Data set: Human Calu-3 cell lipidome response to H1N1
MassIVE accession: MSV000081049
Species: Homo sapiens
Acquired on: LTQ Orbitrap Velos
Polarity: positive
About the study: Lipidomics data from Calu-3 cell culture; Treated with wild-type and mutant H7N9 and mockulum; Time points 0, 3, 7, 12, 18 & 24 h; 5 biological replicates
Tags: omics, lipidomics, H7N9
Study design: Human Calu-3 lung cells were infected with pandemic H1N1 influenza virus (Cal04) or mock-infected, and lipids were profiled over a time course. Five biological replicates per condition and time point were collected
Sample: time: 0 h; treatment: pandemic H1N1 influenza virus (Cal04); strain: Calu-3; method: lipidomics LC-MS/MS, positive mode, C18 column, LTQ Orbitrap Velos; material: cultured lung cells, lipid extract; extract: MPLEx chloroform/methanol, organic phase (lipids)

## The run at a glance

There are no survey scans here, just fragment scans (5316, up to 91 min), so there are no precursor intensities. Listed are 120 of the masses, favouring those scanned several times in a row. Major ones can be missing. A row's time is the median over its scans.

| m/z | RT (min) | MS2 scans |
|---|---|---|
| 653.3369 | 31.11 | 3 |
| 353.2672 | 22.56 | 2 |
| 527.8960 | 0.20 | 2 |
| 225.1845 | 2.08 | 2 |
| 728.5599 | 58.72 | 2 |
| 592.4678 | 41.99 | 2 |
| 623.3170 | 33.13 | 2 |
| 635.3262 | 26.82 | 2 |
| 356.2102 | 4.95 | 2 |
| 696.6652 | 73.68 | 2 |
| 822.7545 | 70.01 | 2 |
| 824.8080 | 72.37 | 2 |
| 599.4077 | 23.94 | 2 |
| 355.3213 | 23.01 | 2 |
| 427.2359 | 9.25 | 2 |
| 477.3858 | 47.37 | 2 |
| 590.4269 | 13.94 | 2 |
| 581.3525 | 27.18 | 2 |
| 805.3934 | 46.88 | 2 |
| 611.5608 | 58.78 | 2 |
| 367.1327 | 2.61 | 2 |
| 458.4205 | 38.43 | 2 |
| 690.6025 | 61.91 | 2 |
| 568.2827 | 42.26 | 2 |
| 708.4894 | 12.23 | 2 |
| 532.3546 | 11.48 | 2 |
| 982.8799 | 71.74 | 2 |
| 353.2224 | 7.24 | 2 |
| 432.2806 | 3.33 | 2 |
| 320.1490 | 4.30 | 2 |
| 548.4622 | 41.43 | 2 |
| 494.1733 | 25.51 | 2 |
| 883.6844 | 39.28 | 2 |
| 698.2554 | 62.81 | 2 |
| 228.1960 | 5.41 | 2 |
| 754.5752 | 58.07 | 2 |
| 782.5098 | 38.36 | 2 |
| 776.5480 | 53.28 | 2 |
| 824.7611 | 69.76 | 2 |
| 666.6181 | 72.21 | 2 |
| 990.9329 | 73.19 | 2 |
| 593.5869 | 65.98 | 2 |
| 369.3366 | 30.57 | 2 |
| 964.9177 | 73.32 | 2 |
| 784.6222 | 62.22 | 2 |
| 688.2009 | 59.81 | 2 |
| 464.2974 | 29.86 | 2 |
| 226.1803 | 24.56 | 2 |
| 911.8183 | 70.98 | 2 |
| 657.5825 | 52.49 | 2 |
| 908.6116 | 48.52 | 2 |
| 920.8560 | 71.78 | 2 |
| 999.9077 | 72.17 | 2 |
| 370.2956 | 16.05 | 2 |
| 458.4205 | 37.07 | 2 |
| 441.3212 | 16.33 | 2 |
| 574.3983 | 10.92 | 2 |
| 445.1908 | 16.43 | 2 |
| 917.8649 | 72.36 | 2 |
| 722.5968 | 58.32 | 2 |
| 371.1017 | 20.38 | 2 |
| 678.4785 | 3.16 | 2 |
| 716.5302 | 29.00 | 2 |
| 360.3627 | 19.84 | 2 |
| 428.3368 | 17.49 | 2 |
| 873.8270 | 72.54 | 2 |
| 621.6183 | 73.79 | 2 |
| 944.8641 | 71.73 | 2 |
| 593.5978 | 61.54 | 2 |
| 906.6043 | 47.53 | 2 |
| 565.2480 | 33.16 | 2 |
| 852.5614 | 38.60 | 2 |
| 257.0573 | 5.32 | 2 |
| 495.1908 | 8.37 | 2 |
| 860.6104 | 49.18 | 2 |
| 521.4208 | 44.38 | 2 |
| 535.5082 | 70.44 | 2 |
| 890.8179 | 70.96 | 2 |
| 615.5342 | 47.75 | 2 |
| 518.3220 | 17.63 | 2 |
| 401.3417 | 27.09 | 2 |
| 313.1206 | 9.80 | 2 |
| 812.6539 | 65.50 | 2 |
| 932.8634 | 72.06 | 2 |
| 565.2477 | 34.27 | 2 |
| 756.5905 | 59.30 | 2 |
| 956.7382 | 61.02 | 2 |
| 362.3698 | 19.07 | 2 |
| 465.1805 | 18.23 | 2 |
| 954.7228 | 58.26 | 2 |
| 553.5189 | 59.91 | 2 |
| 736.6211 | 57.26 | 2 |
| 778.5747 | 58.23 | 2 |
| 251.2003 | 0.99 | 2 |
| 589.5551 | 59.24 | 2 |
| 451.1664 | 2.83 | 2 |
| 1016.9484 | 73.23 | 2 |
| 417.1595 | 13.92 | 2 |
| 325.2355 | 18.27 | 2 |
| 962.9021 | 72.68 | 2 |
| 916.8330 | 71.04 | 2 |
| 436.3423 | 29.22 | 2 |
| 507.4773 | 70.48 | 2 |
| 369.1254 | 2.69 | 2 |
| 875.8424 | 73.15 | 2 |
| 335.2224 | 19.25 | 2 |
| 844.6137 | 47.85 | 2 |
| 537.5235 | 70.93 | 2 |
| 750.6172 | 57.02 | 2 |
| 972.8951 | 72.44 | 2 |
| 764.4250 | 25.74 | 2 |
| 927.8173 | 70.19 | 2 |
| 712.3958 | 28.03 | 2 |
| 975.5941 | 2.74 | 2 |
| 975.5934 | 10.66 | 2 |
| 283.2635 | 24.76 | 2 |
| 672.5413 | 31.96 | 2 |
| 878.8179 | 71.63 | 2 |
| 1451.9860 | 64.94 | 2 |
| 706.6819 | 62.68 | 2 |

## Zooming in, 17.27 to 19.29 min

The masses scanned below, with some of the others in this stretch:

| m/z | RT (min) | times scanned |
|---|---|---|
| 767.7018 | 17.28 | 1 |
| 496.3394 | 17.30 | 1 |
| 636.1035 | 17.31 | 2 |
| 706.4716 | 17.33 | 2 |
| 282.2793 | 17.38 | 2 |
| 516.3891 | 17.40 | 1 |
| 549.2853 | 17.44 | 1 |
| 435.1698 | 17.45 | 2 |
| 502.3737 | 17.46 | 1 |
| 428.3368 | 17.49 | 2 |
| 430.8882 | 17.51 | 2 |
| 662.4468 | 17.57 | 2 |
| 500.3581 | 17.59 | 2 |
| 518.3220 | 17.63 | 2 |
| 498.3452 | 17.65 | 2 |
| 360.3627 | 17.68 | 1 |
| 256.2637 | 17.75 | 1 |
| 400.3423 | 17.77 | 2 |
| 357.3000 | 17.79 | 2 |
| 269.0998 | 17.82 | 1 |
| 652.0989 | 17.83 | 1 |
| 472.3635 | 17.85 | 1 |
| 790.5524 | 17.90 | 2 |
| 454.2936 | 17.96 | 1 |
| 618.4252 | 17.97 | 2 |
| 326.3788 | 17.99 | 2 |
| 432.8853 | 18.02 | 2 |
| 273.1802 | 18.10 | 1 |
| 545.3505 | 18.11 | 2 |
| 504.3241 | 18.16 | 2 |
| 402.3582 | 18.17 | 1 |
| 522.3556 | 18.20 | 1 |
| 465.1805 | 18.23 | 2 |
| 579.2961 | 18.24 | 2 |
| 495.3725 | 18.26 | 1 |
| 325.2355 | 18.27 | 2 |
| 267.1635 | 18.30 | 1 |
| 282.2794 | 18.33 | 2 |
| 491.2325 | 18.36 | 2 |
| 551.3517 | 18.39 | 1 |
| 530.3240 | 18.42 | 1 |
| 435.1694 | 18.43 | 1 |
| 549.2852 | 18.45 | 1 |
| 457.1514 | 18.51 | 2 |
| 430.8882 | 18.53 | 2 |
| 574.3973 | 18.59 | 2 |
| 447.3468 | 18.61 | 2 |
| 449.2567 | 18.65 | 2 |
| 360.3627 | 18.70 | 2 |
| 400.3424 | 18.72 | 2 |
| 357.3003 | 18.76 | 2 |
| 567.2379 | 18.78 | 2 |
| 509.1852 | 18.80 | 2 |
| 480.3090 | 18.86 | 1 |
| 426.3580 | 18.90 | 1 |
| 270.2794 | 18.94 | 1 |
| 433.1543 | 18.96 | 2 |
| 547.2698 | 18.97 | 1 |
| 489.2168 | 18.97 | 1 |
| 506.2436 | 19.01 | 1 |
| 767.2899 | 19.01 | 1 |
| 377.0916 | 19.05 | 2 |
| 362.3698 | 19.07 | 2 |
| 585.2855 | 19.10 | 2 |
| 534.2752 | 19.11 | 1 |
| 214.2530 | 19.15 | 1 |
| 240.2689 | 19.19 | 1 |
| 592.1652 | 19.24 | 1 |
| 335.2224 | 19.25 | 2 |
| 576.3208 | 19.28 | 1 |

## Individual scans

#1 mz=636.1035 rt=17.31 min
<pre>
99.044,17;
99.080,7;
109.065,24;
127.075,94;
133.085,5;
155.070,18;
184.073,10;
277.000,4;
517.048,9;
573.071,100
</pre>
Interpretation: Small ions: 155.070 C8H11O3+, 127.075 C7H11O2+, 109.065 C7H9O+, 99.080 C6H11O+, 99.044 C5H7O2+.

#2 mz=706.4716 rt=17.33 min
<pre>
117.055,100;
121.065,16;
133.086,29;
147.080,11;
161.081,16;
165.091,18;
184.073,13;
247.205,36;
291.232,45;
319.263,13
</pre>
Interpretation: [M+NH4]+ of C36H64O12; best candidate, uncertain: CCCCCCCCCc1ccc(OCCOCCOCCOCCOCCOCCOCCOCCOCCOCC(=O)OC)cc1. Class: Phenol ethers.
Assigned peaks: 319.263 = C21H35O2+; 291.232 = C19H31O2+; 247.205 = C17H27O+; 165.091 = C10H13O2+; 161.081 = C7H13O4+; 147.080 = C10H11O+; 133.086 = C6H13O3+; 121.065 = C8H9O+; 117.055 = C5H9O3+
Chance of each structure for C36H64O12 [M+NH4]+: CCCCCCCCCc1ccc(OCCOCCOCCOCCOCCOCCOCCOCCOCCOCC(=O)OC)cc1 0.55; CCCCCCCCCc1ccc(OCCOCCOCCOCCOCCOCCOCCOCCOCCOCCC(=O)O)cc1 0.11; not listed 0.34

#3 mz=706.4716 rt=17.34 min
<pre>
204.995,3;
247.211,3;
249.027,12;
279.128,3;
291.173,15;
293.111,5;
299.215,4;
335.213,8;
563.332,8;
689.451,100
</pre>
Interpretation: Ion formula probably C36H68NO12+. A better scan would help confirm this.

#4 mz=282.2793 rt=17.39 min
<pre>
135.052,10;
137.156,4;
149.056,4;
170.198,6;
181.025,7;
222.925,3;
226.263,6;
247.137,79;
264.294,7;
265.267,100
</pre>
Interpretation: Ion formula probably C18H36NO+. Some main peaks are unassigned, so the spectrum may be mixed.

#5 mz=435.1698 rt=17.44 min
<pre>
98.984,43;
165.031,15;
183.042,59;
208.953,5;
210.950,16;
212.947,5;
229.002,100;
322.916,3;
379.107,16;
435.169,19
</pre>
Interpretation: Likely formula C19H32O7P2 ([M+H]+, ion C19H33O7P2+).
Assigned peaks: 435.169 = C19H33O7P2+ (precursor); 379.107 = C15H25O7P2+; 229.002 = C5H11O6P2+; 165.031 = C5H10O4P+; 98.984 = H4O4P+
Chance of each structure for C19H32O7P2 [M+H]+: CC(C)(C)c1ccc(OP2OCC(CO)(COP(O)O)CO2)c(C(C)(C)C)c1 (in silico) 0.18; not listed 0.82

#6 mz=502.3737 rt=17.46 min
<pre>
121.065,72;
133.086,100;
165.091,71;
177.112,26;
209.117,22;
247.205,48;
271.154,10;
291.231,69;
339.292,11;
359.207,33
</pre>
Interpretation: [M+NH4]+ of C27H48O7; a weak lead is CCCCCCCCCc1ccc(OCCOCCOCCOCCOCCOCCO)cc1 or something close to it. Class: Benzene and substituted derivatives.
Assigned peaks: 359.207 = C18H31O7+; 339.292 = C24H37N+•; 271.154 = C14H23O5+; 247.205 = C17H27O+; 209.117 = C12H17O3+; 165.091 = C10H13O2+; 121.065 = C8H9O+
Chance of each structure for C27H48O7 [M+NH4]+: CCCCCCCCCc1ccc(OCCOCCOCCOCCOCCOCCO)cc1 0.20; CCCCCCC(C)(C)c1ccc(OCCOCCOCCOCCOCCOCCO)cc1 0.20; CCC(C)CCC(CC)c1ccc(OCCOCCOCCOCCOCCOCCO)cc1 0.04; not listed 0.56

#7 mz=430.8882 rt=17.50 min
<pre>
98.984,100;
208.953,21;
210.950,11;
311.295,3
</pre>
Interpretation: Reads as inorganic or metal-containing ion.

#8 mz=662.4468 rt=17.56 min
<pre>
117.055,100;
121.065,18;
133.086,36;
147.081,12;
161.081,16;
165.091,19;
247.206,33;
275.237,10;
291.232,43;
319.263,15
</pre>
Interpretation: [M+NH4]+ of C34H60O11; a weak lead is CCCCCCCCCc1ccc(OCCOCCOCCOCCOCCOCCOCCOCCOCC(=O)OC)cc1 or something close to it. Class: Phenol ethers.
Assigned peaks: 319.263 = C21H35O2+; 291.232 = C19H31O2+; 275.237 = C19H31O+; 247.206 = C17H27O+; 165.091 = C10H13O2+; 161.081 = C7H13O4+; 147.081 = C10H11O+; 133.086 = C6H13O3+; 121.065 = C8H9O+; 117.055 = C5H9O3+
Chance of each structure for C34H60O11 [M+NH4]+: CCCCCCCCCc1ccc(OCCOCCOCCOCCOCCOCCOCCOCCOCC(=O)OC)cc1 0.41; CCCCCCCCCc1ccc(OCCOCCOCCOCCOCCOCCOCCOCCOCCC(=O)O)cc1 0.17; not listed 0.42

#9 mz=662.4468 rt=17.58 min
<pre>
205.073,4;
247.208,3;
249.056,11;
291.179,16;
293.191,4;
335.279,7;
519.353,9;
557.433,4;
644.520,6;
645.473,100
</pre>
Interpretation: The ion is C34H64NO11+. A better scan would help confirm this. Some main peaks are unassigned, so the spectrum may be mixed.

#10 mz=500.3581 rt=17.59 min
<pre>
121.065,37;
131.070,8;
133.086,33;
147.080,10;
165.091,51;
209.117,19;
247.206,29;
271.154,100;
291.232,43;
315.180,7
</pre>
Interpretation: [M+NH4]+ of C27H46O7; a weak lead is CCCCCCCCCc1ccc(OCCOCCOCCOCCOCCC(=O)OC)cc1 or something close to it.
Assigned peaks: 315.180 = C16H27O6+; 291.232 = C19H31O2+; 271.154 = C14H23O5+; 247.206 = C17H27O+; 209.117 = C12H17O3+; 165.091 = C10H13O2+; 147.080 = C10H11O+; 131.070 = C6H11O3+; 121.065 = C8H9O+
Chance of each structure for C27H46O7 [M+NH4]+: CCCCCCCCCc1ccc(OCCOCCOCCOCCOCCC(=O)OC)cc1 0.41; CCCCCCCCCc1ccc(OCCOCCOCCOCCOCCCC(=O)O)cc1 0.04; not listed 0.55

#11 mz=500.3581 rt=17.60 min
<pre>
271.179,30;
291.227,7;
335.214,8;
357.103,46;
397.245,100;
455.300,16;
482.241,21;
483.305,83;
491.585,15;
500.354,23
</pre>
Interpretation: The ion is C27H50NO7+. A better scan would help confirm this.

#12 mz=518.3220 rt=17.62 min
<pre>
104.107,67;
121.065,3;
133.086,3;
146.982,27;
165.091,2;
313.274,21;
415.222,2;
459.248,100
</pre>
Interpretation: [M+Na]+ of LPC 16:0, C24H50NO7P; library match, given at the level the spectrum supports. Branching and the place of the chain on the backbone are not determined. Class: lysophosphatidylcholine.
Assigned peaks: 459.248 = C21H41NaO7P+; 415.222 = C19H37NaO6P+; 313.274 = C19H37O3+; 146.982 = C2H5NaO4P+; 104.107 = C5H14NO+

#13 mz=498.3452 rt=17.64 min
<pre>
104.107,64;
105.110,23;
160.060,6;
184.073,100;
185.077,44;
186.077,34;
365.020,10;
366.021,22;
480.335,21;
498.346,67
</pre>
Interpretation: Mass differences fit H2O to 480.335. Small ions: 104.107 C5H14NO+.

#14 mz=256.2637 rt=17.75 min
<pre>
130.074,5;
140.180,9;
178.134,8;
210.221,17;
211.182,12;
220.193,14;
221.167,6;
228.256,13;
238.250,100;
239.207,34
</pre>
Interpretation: Ion formula probably C16H34NO+.

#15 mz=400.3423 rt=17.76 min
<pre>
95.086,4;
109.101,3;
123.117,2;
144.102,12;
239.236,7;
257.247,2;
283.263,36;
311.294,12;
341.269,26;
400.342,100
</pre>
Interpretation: The ion is C23H46NO4+.
Assigned peaks: 400.342 = C23H46NO4+ (precursor); 341.269 = C20H37O4+; 311.294 = C20H39O2+; 283.263 = C18H35O2+; 257.247 = C16H33O2+; 239.236 = C16H31O+; 144.102 = C7H14NO2+; 123.117 = C9H15+; 109.101 = C8H13+; 95.086 = C7H11+

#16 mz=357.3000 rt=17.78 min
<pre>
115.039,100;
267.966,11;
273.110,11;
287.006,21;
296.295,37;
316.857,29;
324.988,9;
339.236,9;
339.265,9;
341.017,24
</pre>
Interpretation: Likely formula C21H40O4 ([M+H]+, ion C21H41O4+).

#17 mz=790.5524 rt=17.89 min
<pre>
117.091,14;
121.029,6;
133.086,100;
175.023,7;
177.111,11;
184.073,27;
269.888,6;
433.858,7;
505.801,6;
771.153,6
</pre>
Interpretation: Small ions: 133.086 C6H13O3+, 117.091 C6H13O2+.

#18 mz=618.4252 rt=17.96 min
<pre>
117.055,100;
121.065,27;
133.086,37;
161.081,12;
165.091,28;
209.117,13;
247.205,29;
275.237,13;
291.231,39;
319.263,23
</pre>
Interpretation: [M+NH4]+ of C32H56O10; a weak lead is CCCCCCCCCc1ccc(OCCOCCOCCOCCOCCOCCOCCOCC(=O)OC)cc1 or something close to it.
Assigned peaks: 319.263 = C21H35O2+; 291.231 = C19H31O2+; 275.237 = C19H31O+; 247.205 = C17H27O+; 209.117 = C12H17O3+; 165.091 = C10H13O2+; 161.081 = C7H13O4+; 133.086 = C6H13O3+; 121.065 = C8H9O+; 117.055 = C5H9O3+
Chance of each structure for C32H56O10 [M+NH4]+: CCCCCCCCCc1ccc(OCCOCCOCCOCCOCCOCCOCCOCC(=O)OC)cc1 0.35; CCCCCCCCCc1ccc(OCCOCCOCCOCCOCCOCCOCCOCCC(=O)O)cc1 0.23; not listed 0.42

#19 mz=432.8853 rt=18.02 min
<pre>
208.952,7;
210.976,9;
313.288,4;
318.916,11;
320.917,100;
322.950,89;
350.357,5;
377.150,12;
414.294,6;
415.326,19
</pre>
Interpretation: Reads as inorganic or metal-containing ion. A better scan would help confirm this.

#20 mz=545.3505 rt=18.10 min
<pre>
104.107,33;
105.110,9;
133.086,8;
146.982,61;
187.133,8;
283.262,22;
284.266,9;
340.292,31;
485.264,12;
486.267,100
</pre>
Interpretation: Small ions: 133.086 C6H13O3+, 104.107 C5H14NO+.

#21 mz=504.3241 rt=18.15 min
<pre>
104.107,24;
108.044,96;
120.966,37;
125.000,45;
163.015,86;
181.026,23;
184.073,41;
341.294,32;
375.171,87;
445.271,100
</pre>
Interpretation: Small ions: 108.044 C6H6NO+, 104.107 C5H14NO+.

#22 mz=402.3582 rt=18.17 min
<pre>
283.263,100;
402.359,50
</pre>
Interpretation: Ion formula probably C23H48NO4+.
Assigned peaks: 402.359 = C23H48NO4+ (precursor); 283.263 = C18H35O2+

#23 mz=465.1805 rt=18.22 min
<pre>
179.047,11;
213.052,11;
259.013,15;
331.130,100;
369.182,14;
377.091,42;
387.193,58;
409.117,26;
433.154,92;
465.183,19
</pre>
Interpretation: Candidate ion formulas, none certain: C20H35O8P2+, score 0.64. If right, neutral C20H34O8P2, [M+H]+. Under C20H35O8P2+: fragments: 433.154 C19H31O7P2+, 409.117 C16H27O8P2+, 377.091 C15H23O7P2+, 369.182 C19H30O5P+, 259.013 C6H13O7P2+, 179.047 C6H12O4P+. Mass differences fit CH4O to 433.154, C4H8 to 409.117.

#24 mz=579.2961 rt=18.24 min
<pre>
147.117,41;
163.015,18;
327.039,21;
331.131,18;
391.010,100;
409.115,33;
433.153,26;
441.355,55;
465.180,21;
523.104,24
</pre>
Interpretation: Small ions: 147.117 C11H15+.

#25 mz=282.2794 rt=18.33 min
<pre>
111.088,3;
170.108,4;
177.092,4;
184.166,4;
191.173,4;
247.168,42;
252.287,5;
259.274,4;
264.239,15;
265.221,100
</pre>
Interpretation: Ion formula probably C18H36NO+. A better scan would help confirm this. Some main peaks are unassigned, so the spectrum may be mixed.

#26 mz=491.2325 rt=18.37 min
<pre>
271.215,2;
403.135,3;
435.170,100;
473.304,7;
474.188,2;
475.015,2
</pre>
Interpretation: Candidate ion formulas, none certain: C32H31N2O3+, score 0.29. Mass differences fit C4H8 to 435.170.

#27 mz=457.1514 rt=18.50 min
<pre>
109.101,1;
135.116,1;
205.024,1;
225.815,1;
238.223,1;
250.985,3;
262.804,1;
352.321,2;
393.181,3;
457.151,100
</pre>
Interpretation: The ion is C19H32NaO7P2+. This ion alone may not settle the call.

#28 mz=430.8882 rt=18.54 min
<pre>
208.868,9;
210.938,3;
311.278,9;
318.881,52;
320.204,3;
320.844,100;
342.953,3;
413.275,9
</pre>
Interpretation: Reads as inorganic or metal-containing ion. A better scan would help confirm this.

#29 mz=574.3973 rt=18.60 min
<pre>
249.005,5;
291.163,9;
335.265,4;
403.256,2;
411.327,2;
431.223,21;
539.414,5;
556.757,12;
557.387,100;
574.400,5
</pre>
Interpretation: The ion is C30H56NO9+. A better scan would help confirm this.

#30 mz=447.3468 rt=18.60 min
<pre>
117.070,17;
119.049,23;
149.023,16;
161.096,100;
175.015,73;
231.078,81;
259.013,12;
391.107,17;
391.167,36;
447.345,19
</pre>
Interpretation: Small ions: 117.070 C9H9+.

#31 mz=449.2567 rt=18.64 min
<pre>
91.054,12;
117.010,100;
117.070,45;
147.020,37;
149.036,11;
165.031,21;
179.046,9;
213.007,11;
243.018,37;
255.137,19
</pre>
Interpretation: Small ions: 117.070 C9H9+, 91.054 C7H7+.

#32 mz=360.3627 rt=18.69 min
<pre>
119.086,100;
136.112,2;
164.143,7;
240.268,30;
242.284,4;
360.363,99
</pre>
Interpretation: The ion is C25H46N+. Class: Benzene and substituted derivatives.
Assigned peaks: 360.363 = C25H46N+ (precursor); 240.268 = C16H34N+; 164.143 = C11H18N+; 119.086 = C9H11+

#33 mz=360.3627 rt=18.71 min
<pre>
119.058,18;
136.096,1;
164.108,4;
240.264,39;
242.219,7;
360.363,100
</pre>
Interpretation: Ion formula probably C25H46N+.

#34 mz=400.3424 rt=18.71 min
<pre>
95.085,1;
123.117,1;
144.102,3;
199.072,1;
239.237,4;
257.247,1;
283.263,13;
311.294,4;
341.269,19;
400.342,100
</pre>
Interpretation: The ion is C23H46NO4+.
Assigned peaks: 400.342 = C23H46NO4+ (precursor); 341.269 = C20H37O4+; 311.294 = C20H39O2+; 283.263 = C18H35O2+; 257.247 = C16H33O2+; 239.237 = C16H31O+; 144.102 = C7H14NO2+

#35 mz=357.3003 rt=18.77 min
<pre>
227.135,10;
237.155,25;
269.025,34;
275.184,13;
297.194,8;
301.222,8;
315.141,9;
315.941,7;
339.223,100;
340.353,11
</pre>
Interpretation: Ion formula probably C21H41O4+. A better scan would help confirm this.

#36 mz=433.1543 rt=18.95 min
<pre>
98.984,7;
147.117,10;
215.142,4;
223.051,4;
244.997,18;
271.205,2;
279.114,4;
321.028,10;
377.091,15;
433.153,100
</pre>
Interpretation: Candidate ion formulas, none certain: C24H27NaO4P+, score 0.09. Mass differences fit C4H8 to 377.091. Small ions: 147.117 C11H15+.

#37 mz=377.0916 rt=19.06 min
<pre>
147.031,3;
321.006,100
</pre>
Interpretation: Likely calcium adduct ion: CaC17H21O7+. A better scan would help confirm this.

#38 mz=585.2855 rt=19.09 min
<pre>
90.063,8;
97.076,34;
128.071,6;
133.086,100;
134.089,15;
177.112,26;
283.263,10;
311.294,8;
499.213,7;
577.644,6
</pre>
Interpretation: Candidate ion formulas, none certain: C24H45N2O14+, score 0.10. Small ions: 133.086 C6H13O3+, 128.071 C6H10NO2+, 97.076 C5H9N2+.

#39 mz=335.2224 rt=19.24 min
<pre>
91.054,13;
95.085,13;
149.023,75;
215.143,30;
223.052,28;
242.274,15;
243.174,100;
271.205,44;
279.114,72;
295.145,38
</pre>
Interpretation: The ion is C20H31O4+.
Assigned peaks: 271.205 = C19H27O+; 243.174 = C17H23O+; 215.143 = C15H19O+; 149.023 = C8H5O3+; 95.085 = C7H11+; 91.054 = C7H7+

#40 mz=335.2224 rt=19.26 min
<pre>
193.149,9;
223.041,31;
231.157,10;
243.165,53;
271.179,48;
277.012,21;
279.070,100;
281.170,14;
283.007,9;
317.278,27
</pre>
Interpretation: Ion formula probably C20H31O4+. A better scan would help confirm this. Some main peaks are unassigned, so the spectrum may be mixed.

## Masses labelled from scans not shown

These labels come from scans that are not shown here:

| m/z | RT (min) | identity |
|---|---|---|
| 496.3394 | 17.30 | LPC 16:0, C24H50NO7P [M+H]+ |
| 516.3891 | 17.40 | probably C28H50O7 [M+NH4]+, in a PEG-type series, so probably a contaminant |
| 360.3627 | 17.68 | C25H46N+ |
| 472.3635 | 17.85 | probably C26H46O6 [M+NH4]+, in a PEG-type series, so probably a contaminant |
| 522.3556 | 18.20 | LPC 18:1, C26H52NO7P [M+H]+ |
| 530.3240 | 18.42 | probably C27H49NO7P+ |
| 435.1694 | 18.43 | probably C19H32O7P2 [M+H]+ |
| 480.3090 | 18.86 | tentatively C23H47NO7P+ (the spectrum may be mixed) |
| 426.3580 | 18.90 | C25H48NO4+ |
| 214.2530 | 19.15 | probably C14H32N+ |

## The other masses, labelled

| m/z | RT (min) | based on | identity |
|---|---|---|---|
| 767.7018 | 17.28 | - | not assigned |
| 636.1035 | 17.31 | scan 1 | not assigned |
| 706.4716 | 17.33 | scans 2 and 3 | tentatively CCCCCCCCCc1ccc(OCCOCCOCCOCCOCCOCCOCCOCCOCCOCC(=O)OC)cc1, C36H64O12 [M+NH4]+, usually a lab contaminant |
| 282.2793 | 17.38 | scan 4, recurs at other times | tentatively C18H36NO+ (the spectrum may be mixed) (perhaps background, or a peak's tail) |
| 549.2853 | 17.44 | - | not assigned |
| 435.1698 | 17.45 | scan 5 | probably C19H32O7P2 [M+H]+ |
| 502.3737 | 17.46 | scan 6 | tentatively CCCCCCCCCc1ccc(OCCOCCOCCOCCOCCOCCO)cc1 or an isomer, C27H48O7 [M+NH4]+, usually a lab contaminant |
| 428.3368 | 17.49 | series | likely an ethoxylated polymer, in a series with steps of C2H4O |
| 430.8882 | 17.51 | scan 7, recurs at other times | probably an inorganic or metal-containing ion (perhaps background, or a peak's tail) |
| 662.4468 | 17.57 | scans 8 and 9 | tentatively CCCCCCCCCc1ccc(OCCOCCOCCOCCOCCOCCOCCOCCOCC(=O)OC)cc1 or an isomer, C34H60O11 [M+NH4]+, usually a lab contaminant |
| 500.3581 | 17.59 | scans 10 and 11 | tentatively CCCCCCCCCc1ccc(OCCOCCOCCOCCOCCC(=O)OC)cc1 or an isomer, C27H46O7 [M+NH4]+, usually a lab contaminant |
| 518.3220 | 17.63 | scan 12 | putatively LPC 16:0, C24H50NO7P [M+Na]+ |
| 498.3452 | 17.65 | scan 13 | not assigned |
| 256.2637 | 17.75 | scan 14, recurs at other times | tentatively C16H34NO+ (perhaps background, or a peak's tail) |
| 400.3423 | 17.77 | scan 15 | C23H46NO4+ |
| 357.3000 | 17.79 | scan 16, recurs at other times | probably C21H40O4 [M+H]+ (perhaps background, or a peak's tail) |
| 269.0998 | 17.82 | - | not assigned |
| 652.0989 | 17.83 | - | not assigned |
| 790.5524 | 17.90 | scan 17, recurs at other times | not assigned (perhaps background, or a peak's tail) |
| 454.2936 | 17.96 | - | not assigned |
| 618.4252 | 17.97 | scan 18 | tentatively CCCCCCCCCc1ccc(OCCOCCOCCOCCOCCOCCOCCOCC(=O)OC)cc1 or an isomer, C32H56O10 [M+NH4]+, usually a lab contaminant |
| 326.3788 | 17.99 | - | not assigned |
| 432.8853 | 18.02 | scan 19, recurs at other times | probably an inorganic or metal-containing ion (perhaps background, or a peak's tail) |
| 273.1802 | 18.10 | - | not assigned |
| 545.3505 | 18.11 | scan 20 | not assigned |
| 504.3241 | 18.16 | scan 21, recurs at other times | not assigned (perhaps background, or a peak's tail) |
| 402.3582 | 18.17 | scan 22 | tentatively C23H48NO4+ |
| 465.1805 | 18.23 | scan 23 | not assigned |
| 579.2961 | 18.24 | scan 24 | not assigned |
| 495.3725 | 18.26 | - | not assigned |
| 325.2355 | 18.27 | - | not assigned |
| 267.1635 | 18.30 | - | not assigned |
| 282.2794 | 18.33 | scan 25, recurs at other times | tentatively C18H36NO+ (the spectrum may be mixed) (perhaps background, or a peak's tail) |
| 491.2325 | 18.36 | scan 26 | not assigned |
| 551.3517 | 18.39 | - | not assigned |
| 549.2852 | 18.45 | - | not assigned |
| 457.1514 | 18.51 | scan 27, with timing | probably [M+Na]+ of the molecule that gives 435.1694 (C19H32O7P2) |
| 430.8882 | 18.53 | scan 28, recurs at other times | probably an inorganic or metal-containing ion (perhaps background, or a peak's tail) |
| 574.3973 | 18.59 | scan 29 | probably C30H56NO9+ |
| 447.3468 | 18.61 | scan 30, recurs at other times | not assigned (perhaps background, or a peak's tail) |
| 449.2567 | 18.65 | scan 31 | not assigned |
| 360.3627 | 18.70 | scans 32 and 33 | C25H46N+ |
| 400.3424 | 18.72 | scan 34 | C23H46NO4+ |
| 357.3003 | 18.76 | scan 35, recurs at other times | tentatively C21H41O4+ (perhaps background, or a peak's tail) |
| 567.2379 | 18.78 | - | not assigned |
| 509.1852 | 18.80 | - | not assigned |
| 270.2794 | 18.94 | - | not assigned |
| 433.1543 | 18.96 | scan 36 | not assigned |
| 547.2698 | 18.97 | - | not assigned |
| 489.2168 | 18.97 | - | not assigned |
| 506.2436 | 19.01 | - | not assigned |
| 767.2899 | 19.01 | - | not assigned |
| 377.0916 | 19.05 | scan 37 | probably a calcium adduct ion |
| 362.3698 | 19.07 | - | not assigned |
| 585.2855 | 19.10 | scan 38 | not assigned |
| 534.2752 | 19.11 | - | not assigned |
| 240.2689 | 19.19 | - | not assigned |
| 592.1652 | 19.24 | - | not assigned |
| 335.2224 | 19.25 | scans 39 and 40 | C20H31O4+ |
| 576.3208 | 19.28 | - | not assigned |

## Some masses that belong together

- At 18.43 min, 2 masses probably come from one molecule, C19H32O7P2: 435.1694 [M+H]+ and 457.1514 [M+Na]+.